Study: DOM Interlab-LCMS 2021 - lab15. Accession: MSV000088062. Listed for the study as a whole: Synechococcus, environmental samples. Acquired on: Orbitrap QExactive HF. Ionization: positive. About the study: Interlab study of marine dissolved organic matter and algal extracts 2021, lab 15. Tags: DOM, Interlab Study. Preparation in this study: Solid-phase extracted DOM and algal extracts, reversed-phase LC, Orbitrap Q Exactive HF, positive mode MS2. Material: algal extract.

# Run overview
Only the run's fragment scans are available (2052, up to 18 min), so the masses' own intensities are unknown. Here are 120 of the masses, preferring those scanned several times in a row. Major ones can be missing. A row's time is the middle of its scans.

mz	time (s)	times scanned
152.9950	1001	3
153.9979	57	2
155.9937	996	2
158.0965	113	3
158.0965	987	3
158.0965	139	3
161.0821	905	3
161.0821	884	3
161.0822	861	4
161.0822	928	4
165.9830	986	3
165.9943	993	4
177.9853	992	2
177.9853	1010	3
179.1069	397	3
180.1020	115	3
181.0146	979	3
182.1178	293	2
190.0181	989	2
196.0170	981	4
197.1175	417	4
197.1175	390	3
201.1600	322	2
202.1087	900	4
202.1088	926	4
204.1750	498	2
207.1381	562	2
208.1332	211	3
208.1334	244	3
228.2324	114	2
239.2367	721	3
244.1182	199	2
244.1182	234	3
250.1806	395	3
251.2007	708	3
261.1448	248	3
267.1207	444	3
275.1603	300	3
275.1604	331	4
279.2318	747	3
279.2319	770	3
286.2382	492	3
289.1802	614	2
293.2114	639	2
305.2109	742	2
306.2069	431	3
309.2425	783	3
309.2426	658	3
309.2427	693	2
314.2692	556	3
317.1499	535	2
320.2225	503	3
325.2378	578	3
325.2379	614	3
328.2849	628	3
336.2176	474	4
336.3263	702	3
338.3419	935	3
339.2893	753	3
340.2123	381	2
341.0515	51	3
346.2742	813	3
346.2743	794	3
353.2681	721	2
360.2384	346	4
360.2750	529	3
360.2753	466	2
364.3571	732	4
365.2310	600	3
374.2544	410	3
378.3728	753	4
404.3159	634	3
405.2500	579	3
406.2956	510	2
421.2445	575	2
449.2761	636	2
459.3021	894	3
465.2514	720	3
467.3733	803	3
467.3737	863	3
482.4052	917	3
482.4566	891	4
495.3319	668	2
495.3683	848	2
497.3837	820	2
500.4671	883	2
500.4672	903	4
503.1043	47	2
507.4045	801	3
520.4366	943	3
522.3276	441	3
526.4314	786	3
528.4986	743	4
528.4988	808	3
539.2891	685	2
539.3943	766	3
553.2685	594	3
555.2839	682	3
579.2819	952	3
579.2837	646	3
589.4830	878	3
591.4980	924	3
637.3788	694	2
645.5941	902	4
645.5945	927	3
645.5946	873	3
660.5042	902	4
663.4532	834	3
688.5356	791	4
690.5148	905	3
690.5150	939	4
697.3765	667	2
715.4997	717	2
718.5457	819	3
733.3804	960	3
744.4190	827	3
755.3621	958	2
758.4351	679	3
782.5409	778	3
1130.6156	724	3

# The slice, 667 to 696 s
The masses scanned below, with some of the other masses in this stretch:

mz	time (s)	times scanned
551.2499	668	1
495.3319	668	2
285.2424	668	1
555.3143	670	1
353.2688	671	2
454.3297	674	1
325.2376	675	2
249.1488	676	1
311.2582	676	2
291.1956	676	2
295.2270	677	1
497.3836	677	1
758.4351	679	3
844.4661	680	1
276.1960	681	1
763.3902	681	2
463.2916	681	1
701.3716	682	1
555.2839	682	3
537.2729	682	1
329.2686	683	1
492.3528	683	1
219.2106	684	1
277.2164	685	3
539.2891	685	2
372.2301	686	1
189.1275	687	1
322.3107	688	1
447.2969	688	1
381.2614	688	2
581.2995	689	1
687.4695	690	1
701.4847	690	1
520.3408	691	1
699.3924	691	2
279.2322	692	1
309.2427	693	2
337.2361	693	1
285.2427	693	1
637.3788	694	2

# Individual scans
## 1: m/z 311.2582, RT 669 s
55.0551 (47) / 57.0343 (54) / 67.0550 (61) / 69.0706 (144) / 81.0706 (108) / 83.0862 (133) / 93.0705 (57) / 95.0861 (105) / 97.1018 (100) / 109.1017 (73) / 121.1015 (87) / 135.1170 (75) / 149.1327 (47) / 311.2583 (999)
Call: The ion is C19H35O3+. Likely class: Glycerolipids.
Peak assignments:
55.0551 C4H7+
57.0343 C3H5O+
67.0550 C5H7+
69.0706 C5H9+
81.0706 C6H9+
83.0862 C6H11+
93.0705 C7H9+
95.0861 C7H11+
97.1018 C7H13+
109.1017 C8H13+
121.1015 C9H13+ (C10H22O3 lost)
135.1170 C10H15+ (C9H20O3 lost)
149.1327 C11H17+ (C8H18O3 lost)
311.2583 C19H35O3+ precursor

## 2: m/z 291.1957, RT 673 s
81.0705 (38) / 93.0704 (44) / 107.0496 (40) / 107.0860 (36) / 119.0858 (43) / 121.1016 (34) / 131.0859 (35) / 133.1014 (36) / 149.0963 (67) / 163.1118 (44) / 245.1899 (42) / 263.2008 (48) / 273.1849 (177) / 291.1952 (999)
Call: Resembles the [M+H]+ spectrum of Isopetasol (CC(C)=C1CC2(C)C(=CC1=O)CCC(O)C2C, m/z 235.1693); the precursor differs by +C3H4O. (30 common, 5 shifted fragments) So [M+H]+ of C18H26O3. Treat the relationship as a lead only.
Peak assignments:
81.0705 C6H9+
93.0704 C7H9+ (C11H18O3 lost)
107.0860 C8H11+ (C10H16O3 lost)
119.0858 C9H11+ (C9H16O3 lost)
121.1016 C9H13+ (C9H14O3 lost)
131.0859 C10H11+ (C8H16O3 lost)
133.1014 C10H13+ (C8H14O3 lost)
149.0963 C10H13O+ (C8H14O2 lost)
163.1118 C11H15O+ (C7H12O2 lost)
245.1899 C17H25O+ (CH2O2 lost)
273.1849 C18H25O2+ (H2O lost)
291.1952 C18H27O3+ precursor

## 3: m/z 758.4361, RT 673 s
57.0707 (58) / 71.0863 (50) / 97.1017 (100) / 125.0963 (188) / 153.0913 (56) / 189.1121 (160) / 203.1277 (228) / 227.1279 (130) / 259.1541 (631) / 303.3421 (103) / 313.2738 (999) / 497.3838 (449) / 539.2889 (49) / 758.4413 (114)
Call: C35H68NO14S+; most likely C35H64O14S as [M+NH4]+. No structure assigned. Likely class: Glycerolipids.
Peak assignments:
57.0707 C4H9+
71.0863 C5H11+
97.1017 C7H13+
125.0963 C8H13O+
153.0913 C9H13O2+
189.1121 C9H17O4+
203.1277 C10H19O4+
227.1279 C12H19O4+
259.1541 C13H23O5+
313.2738 C19H37O3+
539.2889 C25H47O10S+
758.4413 C35H68NO14S+ precursor

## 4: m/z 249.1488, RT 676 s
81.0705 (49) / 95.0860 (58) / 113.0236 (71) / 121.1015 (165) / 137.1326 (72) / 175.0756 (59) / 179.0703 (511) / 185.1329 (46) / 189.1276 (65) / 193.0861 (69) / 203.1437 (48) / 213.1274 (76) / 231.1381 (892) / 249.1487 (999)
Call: C15H21O3+; most likely C15H20O3 as [M+H]+. No structure assigned.
Peak assignments:
81.0705 C6H9+ (C9H12O3 lost)
95.0860 C7H11+ (C8H10O3 lost)
113.0236 C5H5O3+ (C10H16 lost)
121.1015 C9H13+ (C6H8O3 lost)
137.1326 C10H17+ (C5H4O3 lost)
175.0756 C11H11O2+ (C4H10O lost)
179.0703 C10H11O3+ (C5H10 lost)
185.1329 C14H17+ (CH2O2 + H2O lost)
189.1276 C13H17O+ (C2H4O2 lost)
193.0861 C11H13O3+ (C4H8 lost)
203.1437 C14H19O+ (CH2O2 lost)
213.1274 C15H17O+ (2 H2O lost)
231.1381 C15H19O2+ (H2O lost)
249.1487 C15H21O3+ precursor

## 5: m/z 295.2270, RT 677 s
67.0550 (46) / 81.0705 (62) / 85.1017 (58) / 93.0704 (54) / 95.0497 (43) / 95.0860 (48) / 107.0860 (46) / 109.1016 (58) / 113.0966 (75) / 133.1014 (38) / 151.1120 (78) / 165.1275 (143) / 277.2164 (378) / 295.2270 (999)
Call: C18H31O3+; most likely C18H30O3 as [M+H]+. No structure assigned.
Peak assignments:
67.0550 C5H7+
81.0705 C6H9+
85.1017 C6H13+
93.0704 C7H9+
95.0497 C6H7O+
95.0860 C7H11+
107.0860 C8H11+ (C10H20O3 lost)
109.1016 C8H13+ (C10H18O3 lost)
113.0966 C7H13O+ (C11H18O2 lost)
133.1014 C10H13+ (C8H18O3 lost)
151.1120 C10H15O+ (C8H16O2 lost)
165.1275 C11H17O+ (C7H14O2 lost)
277.2164 C18H29O2+ (H2O lost)
295.2270 C18H31O3+ precursor

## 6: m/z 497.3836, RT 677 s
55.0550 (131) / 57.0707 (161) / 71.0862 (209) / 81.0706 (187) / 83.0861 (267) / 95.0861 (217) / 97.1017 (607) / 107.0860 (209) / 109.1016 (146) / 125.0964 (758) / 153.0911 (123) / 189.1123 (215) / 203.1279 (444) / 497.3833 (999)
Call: Best ion formula, uncertain: C29H53O6+.
Peak assignments:
55.0550 C4H7+
57.0707 C4H9+
71.0862 C5H11+
81.0706 C6H9+
83.0861 C6H11+
95.0861 C7H11+
97.1017 C7H13+
107.0860 C8H11+
109.1016 C8H13+
125.0964 C8H13O+
153.0911 C9H13O2+
189.1123 C9H17O4+
203.1279 C10H19O4+
497.3833 C29H53O6+ precursor

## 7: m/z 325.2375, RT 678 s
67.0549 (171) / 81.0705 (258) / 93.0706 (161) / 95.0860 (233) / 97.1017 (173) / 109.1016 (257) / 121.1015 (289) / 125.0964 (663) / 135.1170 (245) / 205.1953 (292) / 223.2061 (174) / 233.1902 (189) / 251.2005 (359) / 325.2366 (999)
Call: The ion is C19H33O4+.
Peak assignments:
67.0549 C5H7+
81.0705 C6H9+
93.0706 C7H9+
95.0860 C7H11+
97.1017 C7H13+
109.1016 C8H13+
121.1015 C9H13+
125.0964 C8H13O+
135.1170 C10H15+ (C9H18O4 lost)
205.1953 C15H25+ (C4H8O4 lost)
223.2061 C15H27O+ (C4H6O3 lost)
233.1902 C16H25O+ (C3H8O3 lost)
251.2005 C16H27O2+ (C3H6O2 lost)
325.2366 C19H33O4+ precursor

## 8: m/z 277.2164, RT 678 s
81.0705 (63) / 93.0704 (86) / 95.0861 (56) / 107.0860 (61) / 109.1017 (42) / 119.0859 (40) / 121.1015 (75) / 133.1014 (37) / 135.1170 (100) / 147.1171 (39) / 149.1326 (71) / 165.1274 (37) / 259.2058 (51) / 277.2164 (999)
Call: The ion is C18H29O2+.
Peak assignments:
81.0705 C6H9+ (C12H20O2 lost)
93.0704 C7H9+ (C11H20O2 lost)
95.0861 C7H11+ (C11H18O2 lost)
107.0860 C8H11+ (C10H18O2 lost)
109.1017 C8H13+ (C10H16O2 lost)
119.0859 C9H11+ (C9H18O2 lost)
121.1015 C9H13+ (C9H16O2 lost)
133.1014 C10H13+ (C8H16O2 lost)
135.1170 C10H15+ (C8H14O2 lost)
147.1171 C11H15+ (C7H14O2 lost)
149.1326 C11H17+ (C7H12O2 lost)
165.1274 C11H17O+ (C7H12O lost)
259.2058 C18H27O+ (H2O lost)
277.2164 C18H29O2+ precursor

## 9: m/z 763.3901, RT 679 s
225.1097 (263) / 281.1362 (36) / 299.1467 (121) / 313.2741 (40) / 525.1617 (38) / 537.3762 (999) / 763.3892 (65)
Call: Elutes with scan 3, and the two masses fit one molecule, C35H64O14S, as [M+NH4]+ there and [M+Na]+ here. A weak lead: SQDG 26:1;O2, C35H64O14S, [M+Na]+.
Peak assignments:
225.1097 C10H18NaO4+
313.2741 C19H37O3+
763.3892 C35H64NaO14S+ precursor

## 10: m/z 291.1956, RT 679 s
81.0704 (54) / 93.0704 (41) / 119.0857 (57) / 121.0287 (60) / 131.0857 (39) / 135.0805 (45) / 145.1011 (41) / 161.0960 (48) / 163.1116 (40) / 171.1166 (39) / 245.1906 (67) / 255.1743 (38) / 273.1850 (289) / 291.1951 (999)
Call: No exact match. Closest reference: 1,7,7-Trimethyl-1,2,3,3a,5a,6,7,8-Octahydrocyclopenta[c]pentalene-4-Carboxylic Acid, CC1CCC2C(C(=O)O)=CC3CC(C)(C)CC132 ([M+H]+ 235.1693), shifted by +56.0262 (+C3H4O). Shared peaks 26, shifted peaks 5. Ion C18H27O3+, neutral C18H26O3. The link is tentative.
Peak assignments:
81.0704 C6H9+
93.0704 C7H9+ (C11H18O3 lost)
119.0857 C9H11+ (C9H16O3 lost)
131.0857 C10H11+ (C8H16O3 lost)
135.0805 C9H11O+ (C9H16O2 lost)
145.1011 C11H13+ (C7H14O3 lost)
161.0960 C11H13O+ (C7H14O2 lost)
163.1116 C11H15O+ (C7H12O2 lost)
171.1166 C13H15+ (C5H12O3 lost)
245.1906 C17H25O+ (CH2O2 lost)
255.1743 C18H23O+ (2 H2O lost)
273.1850 C18H25O2+ (H2O lost)
291.1951 C18H27O3+ precursor

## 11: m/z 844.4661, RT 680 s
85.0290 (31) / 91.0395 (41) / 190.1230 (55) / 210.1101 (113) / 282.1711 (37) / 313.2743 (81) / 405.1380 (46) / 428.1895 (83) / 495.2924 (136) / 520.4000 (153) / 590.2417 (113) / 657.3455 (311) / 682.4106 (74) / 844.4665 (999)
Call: Small ions: 91.0395 C3H7O3+, 85.0290 C4H5O2+. Formula: undetermined. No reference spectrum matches.

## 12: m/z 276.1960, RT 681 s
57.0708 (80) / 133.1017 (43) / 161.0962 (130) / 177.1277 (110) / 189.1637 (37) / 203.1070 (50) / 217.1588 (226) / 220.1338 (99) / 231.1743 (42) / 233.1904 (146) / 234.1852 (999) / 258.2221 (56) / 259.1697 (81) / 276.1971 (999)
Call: The ion is C17H26NO2+.
Peak assignments:
57.0708 C4H9+
133.1017 C10H13+ (C7H13NO2 lost)
161.0962 C11H13O+ (C6H13NO lost)
177.1277 C12H17O+ (C5H9NO lost)
203.1070 C13H15O2+ (C4H11N lost)
217.1588 C15H21O+ (C2H5NO lost)
220.1338 C13H18NO2+ (C4H8 lost)
231.1743 C16H23O+ (CH3NO lost)
233.1904 C16H25O+ (HNCO lost)
234.1852 C15H24NO+ (C2H2O lost)
259.1697 C17H23O2+ (NH3 lost)
276.1971 C17H26NO2+ precursor

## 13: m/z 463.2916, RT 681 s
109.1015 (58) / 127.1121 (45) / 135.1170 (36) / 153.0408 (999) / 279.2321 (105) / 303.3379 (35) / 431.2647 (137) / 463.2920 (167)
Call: Best ion formula, uncertain: C24H39N4O5+.
Peak assignments:
109.1015 C8H13+
127.1121 C8H15O+
153.0408 C5H5N4O2+
279.2321 C18H31O2+ (C6H8N4O3 lost)
463.2920 C24H39N4O5+ precursor

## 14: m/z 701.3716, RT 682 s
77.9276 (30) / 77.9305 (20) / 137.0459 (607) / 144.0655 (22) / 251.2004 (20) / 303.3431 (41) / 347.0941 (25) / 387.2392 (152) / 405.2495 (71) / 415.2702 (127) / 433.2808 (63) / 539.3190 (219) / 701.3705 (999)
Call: Neutral losses: C6H10O5 to 539.3190. Small ions: 137.0459 C5H5N4O+. Formula: undetermined. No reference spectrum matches.

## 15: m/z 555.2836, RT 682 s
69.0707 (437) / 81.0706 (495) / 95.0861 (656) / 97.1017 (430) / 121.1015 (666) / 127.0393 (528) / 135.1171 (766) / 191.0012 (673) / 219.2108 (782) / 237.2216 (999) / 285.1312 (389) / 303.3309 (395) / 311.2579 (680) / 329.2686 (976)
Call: A weak lead: SQMG 16:1, C25H46O11S, [M+H]+.
Peak assignments:
69.0707 C5H9+
81.0706 C6H9+
95.0861 C7H11+
97.1017 C7H13+
121.1015 C9H13+
127.0393 C6H7O3+
135.1171 C10H15+
191.0012 C6H7O5S+
219.2108 C16H27+
237.2216 C16H29O+
285.1312 C18H21OS+
311.2579 C19H35O3+
329.2686 C19H37O4+

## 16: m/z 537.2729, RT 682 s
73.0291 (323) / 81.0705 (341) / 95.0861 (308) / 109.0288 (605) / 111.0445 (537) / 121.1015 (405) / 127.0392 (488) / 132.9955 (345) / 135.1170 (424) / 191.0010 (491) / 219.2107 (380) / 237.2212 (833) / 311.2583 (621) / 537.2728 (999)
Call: Appears at about the same time as scan 15, and together they fit one molecule, C25H46O11S, as [M+H]+ there and [M+H-H2O]+ here. Going by this scan only: Small ions: 135.1170 C10H15+, 127.0392 C6H7O3+, 121.1015 C9H13+, 111.0445 C6H7O2+, 109.0288 C6H5O2+, 95.0861 C7H11+, 81.0705 C6H9+, 73.0291 C3H5O2+. Formula candidates: C25H45O10S+, score 0.18. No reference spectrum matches.

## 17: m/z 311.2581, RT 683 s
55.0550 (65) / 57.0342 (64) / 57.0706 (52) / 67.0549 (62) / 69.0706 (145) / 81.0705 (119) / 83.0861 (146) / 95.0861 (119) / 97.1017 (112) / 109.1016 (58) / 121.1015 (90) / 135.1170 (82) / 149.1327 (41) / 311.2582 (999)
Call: The ion is C19H35O3+. Likely class: Glycerolipids.
Peak assignments:
55.0550 C4H7+
57.0342 C3H5O+
57.0706 C4H9+
67.0549 C5H7+
69.0706 C5H9+
81.0705 C6H9+
83.0861 C6H11+
95.0861 C7H11+
97.1017 C7H13+
109.1016 C8H13+
121.1015 C9H13+ (C10H22O3 lost)
135.1170 C10H15+ (C9H20O3 lost)
149.1327 C11H17+ (C8H18O3 lost)
311.2582 C19H35O3+ precursor

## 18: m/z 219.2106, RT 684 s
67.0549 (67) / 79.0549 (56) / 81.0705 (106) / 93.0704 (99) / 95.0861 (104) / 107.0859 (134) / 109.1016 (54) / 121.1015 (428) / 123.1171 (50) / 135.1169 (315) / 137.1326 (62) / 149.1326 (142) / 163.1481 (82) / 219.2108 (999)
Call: The ion is C16H27+. May be an in-source fragment.
Peak assignments:
67.0549 C5H7+ (C11H20 lost)
79.0549 C6H7+ (C10H20 lost)
81.0705 C6H9+ (C10H18 lost)
93.0704 C7H9+ (C9H18 lost)
95.0861 C7H11+ (C9H16 lost)
107.0859 C8H11+ (C8H16 lost)
109.1016 C8H13+ (C8H14 lost)
121.1015 C9H13+ (C7H14 lost)
123.1171 C9H15+ (C7H12 lost)
135.1169 C10H15+ (C6H12 lost)
137.1326 C10H17+ (C6H10 lost)
149.1326 C11H17+ (C5H10 lost)
163.1481 C12H19+ (C4H8 lost)
219.2108 C16H27+ precursor

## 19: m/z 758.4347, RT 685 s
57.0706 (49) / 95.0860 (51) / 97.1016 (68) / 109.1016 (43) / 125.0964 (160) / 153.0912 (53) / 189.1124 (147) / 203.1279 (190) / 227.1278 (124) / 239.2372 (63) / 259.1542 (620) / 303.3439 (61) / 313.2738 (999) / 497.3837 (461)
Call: Comes out with scan 9, and the two masses fit one molecule, C35H64O14S, as [M+Na]+ there and [M+NH4]+ here. The ion is then C35H68NO14S+.
Peak assignments:
57.0706 C4H9+
95.0860 C7H11+
97.1016 C7H13+
109.1016 C8H13+
125.0964 C8H13O+
153.0912 C9H13O2+
189.1124 C9H17O4+
203.1279 C10H19O4+
227.1278 C12H19O4+
239.2372 C16H31O+
259.1542 C13H23O5+
313.2738 C19H37O3+

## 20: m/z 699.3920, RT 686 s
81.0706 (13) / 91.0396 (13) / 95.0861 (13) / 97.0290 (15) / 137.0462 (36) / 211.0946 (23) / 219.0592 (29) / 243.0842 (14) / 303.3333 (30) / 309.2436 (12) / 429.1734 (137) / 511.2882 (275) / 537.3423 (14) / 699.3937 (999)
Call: Small ions: 137.0462 C5H5N4O+, 97.0290 C5H5O2+. Formula: undetermined. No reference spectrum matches.

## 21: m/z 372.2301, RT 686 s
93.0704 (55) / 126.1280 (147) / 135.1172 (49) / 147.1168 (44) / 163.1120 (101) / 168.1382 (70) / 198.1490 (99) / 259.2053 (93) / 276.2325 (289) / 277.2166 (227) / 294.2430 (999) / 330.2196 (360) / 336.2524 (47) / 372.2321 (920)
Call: Neutral losses: C2H2O to 330.2196. Small ions: 163.1120 C11H15O+, 126.1280 C8H16N+, 93.0704 C7H9+. Formula candidates: C19H35NO4P+, score 0.16. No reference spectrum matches.

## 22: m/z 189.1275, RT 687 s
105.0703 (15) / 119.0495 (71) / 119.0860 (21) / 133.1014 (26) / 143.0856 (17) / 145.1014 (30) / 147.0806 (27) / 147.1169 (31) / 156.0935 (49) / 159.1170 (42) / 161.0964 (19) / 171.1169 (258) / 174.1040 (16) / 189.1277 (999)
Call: The ion is C13H17O+.
Peak assignments:
105.0703 C8H9+ (C5H8O lost)
119.0495 C8H7O+ (C5H10 lost)
119.0860 C9H11+ (C4H6O lost)
133.1014 C10H13+ (C3H4O lost)
143.0856 C11H11+ (C2H6O lost)
145.1014 C11H13+ (C2H4O lost)
147.0806 C10H11O+ (C3H6 lost)
147.1169 C11H15+ (C2H2O lost)
156.0935 C12H12+•
159.1170 C12H15+ (CH2O lost)
161.0964 C11H13O+ (C2H4 lost)
171.1169 C13H15+ (H2O lost)
189.1277 C13H17O+ precursor

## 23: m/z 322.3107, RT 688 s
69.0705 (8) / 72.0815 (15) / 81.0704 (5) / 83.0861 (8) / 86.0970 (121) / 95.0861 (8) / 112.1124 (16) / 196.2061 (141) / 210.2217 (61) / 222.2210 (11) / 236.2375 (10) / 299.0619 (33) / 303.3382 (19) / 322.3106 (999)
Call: Best ion formula, uncertain: C21H40NO+.
Peak assignments:
69.0705 C5H9+
72.0815 C4H10N+
83.0861 C6H11+
86.0970 C5H12N+
95.0861 C7H11+
112.1124 C7H14N+
196.2061 C13H26N+ (C8H14O lost)
210.2217 C14H28N+ (C7H12O lost)
236.2375 C16H30N+ (C5H10O lost)
322.3106 C21H40NO+ precursor

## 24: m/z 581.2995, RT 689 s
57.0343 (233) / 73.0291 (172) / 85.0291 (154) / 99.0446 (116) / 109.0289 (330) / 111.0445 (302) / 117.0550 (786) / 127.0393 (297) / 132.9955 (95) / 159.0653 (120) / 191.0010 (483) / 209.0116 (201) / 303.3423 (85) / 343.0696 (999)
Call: Formula candidates: C27H49O11S+, score 0.80. If right, neutral C27H48O11S, [M+H]+. Under C27H49O11S+: fragment formulas: 343.0696 C11H19O10S+, 209.0116 C6H9O6S+, 191.0010 C6H7O5S+, 159.0653 C7H11O4+, 132.9955 C4H5O3S+, 127.0393 C6H7O3+, 117.0550 C5H9O3+, 111.0445 C6H7O2+, 109.0289 C6H5O2+, 99.0446 C5H7O2+, 85.0291 C4H5O2+, 73.0291 C3H5O2+, 57.0343 C3H5O+. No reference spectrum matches.

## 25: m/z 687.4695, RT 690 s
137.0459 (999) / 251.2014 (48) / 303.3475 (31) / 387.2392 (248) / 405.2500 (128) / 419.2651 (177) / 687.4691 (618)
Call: Small ions: 137.0459 C5H5N4O+. Formula candidates: C38H63N4O7+, score 0.10. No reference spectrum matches.

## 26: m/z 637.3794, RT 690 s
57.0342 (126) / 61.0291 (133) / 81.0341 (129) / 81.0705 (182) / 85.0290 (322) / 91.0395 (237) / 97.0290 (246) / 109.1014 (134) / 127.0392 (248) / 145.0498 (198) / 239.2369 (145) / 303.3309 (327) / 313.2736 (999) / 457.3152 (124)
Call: Best ion formula, uncertain: C31H57O13+.
Peak assignments:
57.0342 C3H5O+
61.0291 C2H5O2+
81.0341 C5H5O+
81.0705 C6H9+
85.0290 C4H5O2+
91.0395 C3H7O3+
97.0290 C5H5O2+
109.1014 C8H13+
127.0392 C6H7O3+
145.0498 C6H9O4+
239.2369 C16H31O+
313.2736 C19H37O3+

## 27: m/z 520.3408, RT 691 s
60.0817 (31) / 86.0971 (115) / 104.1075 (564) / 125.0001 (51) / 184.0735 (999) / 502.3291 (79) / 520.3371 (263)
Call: lysophosphatidylcholine; LPC 18:2; C26H50NO7P; [M+H]+. The chain is known only by its carbons and double bonds.
Peak assignments:
86.0971 C5H12N+
104.1075 C5H14NO+
125.0001 C2H6O4P+
184.0735 C5H15NO4P+
502.3291 C26H49NO6P+ (H2O lost)
520.3371 C26H51NO7P+ precursor

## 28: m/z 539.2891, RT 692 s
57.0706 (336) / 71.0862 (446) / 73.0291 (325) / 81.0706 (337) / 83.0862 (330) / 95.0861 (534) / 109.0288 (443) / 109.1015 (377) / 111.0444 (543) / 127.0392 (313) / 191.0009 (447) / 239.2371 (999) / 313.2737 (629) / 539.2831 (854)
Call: Small ions: 127.0392 C6H7O3+, 111.0444 C6H7O2+, 109.1015 C8H13+, 109.0288 C6H5O2+, 95.0861 C7H11+, 83.0862 C6H11+, 81.0706 C6H9+, 73.0291 C3H5O2+, 71.0862 C5H11+, 57.0706 C4H9+. Formula candidates: C25H47O10S+, score 0.09. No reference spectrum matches.

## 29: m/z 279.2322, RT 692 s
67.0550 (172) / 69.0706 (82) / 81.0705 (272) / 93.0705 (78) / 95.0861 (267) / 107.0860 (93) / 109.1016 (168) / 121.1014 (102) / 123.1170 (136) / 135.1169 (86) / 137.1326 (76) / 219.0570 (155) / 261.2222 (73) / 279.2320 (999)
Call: The ion is C18H31O2+. Likely class: Fatty Acyls.
Peak assignments:
67.0550 C5H7+
69.0706 C5H9+
81.0705 C6H9+ (C12H22O2 lost)
93.0705 C7H9+ (C11H22O2 lost)
95.0861 C7H11+ (C11H20O2 lost)
107.0860 C8H11+ (C10H20O2 lost)
109.1016 C8H13+ (C10H18O2 lost)
121.1014 C9H13+ (C9H18O2 lost)
123.1170 C9H15+ (C9H16O2 lost)
135.1169 C10H15+ (C8H16O2 lost)
137.1326 C10H17+ (C8H14O2 lost)
261.2222 C18H29O+ (H2O lost)
279.2320 C18H31O2+ precursor

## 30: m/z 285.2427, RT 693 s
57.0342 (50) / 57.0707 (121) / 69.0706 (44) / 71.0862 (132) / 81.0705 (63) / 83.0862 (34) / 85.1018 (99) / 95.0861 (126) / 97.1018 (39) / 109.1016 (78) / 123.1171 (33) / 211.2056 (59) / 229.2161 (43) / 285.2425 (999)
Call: C17H33O3+; most likely C17H34O4 as [M+H-H2O]+. No structure assigned. Likely class: Glycerolipids.
Peak assignments:
57.0342 C3H5O+
57.0707 C4H9+
69.0706 C5H9+
71.0862 C5H11+
81.0705 C6H9+
83.0862 C6H11+
85.1018 C6H13+
95.0861 C7H11+ (C10H22O3 lost)
97.1018 C7H13+ (C10H20O3 lost)
109.1016 C8H13+ (C9H20O3 lost)
123.1171 C9H15+ (C8H18O3 lost)
211.2056 C14H27O+ (C3H6O2 lost)
229.2161 C14H29O2+ (C3H4O lost)
285.2425 C17H33O3+ precursor

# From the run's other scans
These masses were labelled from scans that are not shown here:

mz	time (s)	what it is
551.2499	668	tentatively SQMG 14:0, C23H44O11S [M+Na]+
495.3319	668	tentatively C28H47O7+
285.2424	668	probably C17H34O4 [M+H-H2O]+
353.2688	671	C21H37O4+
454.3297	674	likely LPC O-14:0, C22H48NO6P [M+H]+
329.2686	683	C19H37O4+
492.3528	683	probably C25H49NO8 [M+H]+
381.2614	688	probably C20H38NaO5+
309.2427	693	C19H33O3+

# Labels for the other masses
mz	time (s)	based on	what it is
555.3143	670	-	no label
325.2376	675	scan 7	C19H33O4+
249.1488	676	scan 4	probably C15H20O3 [M+H]+
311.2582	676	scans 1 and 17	C19H35O3+
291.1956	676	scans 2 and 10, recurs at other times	probably C18H26O3 [M+H]+ (perhaps background, or a peak's tail)
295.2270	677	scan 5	probably C18H30O3 [M+H]+
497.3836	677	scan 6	tentatively C29H53O6+
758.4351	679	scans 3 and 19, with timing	probably [M+NH4]+ of the molecule that gives 763.3902 (tentatively SQDG 26:1;O2)
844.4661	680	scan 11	no label
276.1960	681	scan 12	C17H26NO2+
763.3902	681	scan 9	tentatively SQDG 26:1;O2, C35H64O14S [M+Na]+
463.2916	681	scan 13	tentatively C24H39N4O5+
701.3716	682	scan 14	no label
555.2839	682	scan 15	tentatively SQMG 16:1, C25H46O11S [M+H]+
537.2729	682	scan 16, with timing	probably [M+H-H2O]+ of the molecule that gives 555.2839 (tentatively SQMG 16:1)
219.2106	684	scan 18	C16H27+
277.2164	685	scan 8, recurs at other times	C18H29O2+ (perhaps background, or a peak's tail)
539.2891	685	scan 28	no label
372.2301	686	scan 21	no label
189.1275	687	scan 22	C13H17O+
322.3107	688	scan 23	tentatively C21H40NO+
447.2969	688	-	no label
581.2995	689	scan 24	no label
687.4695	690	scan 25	no label
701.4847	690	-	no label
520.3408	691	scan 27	LPC 18:2, C26H50NO7P [M+H]+
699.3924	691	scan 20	no label
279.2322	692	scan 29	C18H31O2+
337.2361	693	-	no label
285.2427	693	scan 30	probably C17H34O4 [M+H-H2O]+
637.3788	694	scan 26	tentatively C31H57O13+

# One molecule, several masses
- At 681 s, 2 masses probably come from one molecule, tentatively SQDG 26:1;O2 (C35H64O14S): 763.3902 [M+Na]+ and 758.4351 [M+NH4]+.
- At 682 s, 2 masses probably come from one molecule, tentatively SQMG 16:1 (C25H46O11S): 555.2839 [M+H]+ and 537.2729 [M+H-H2O]+.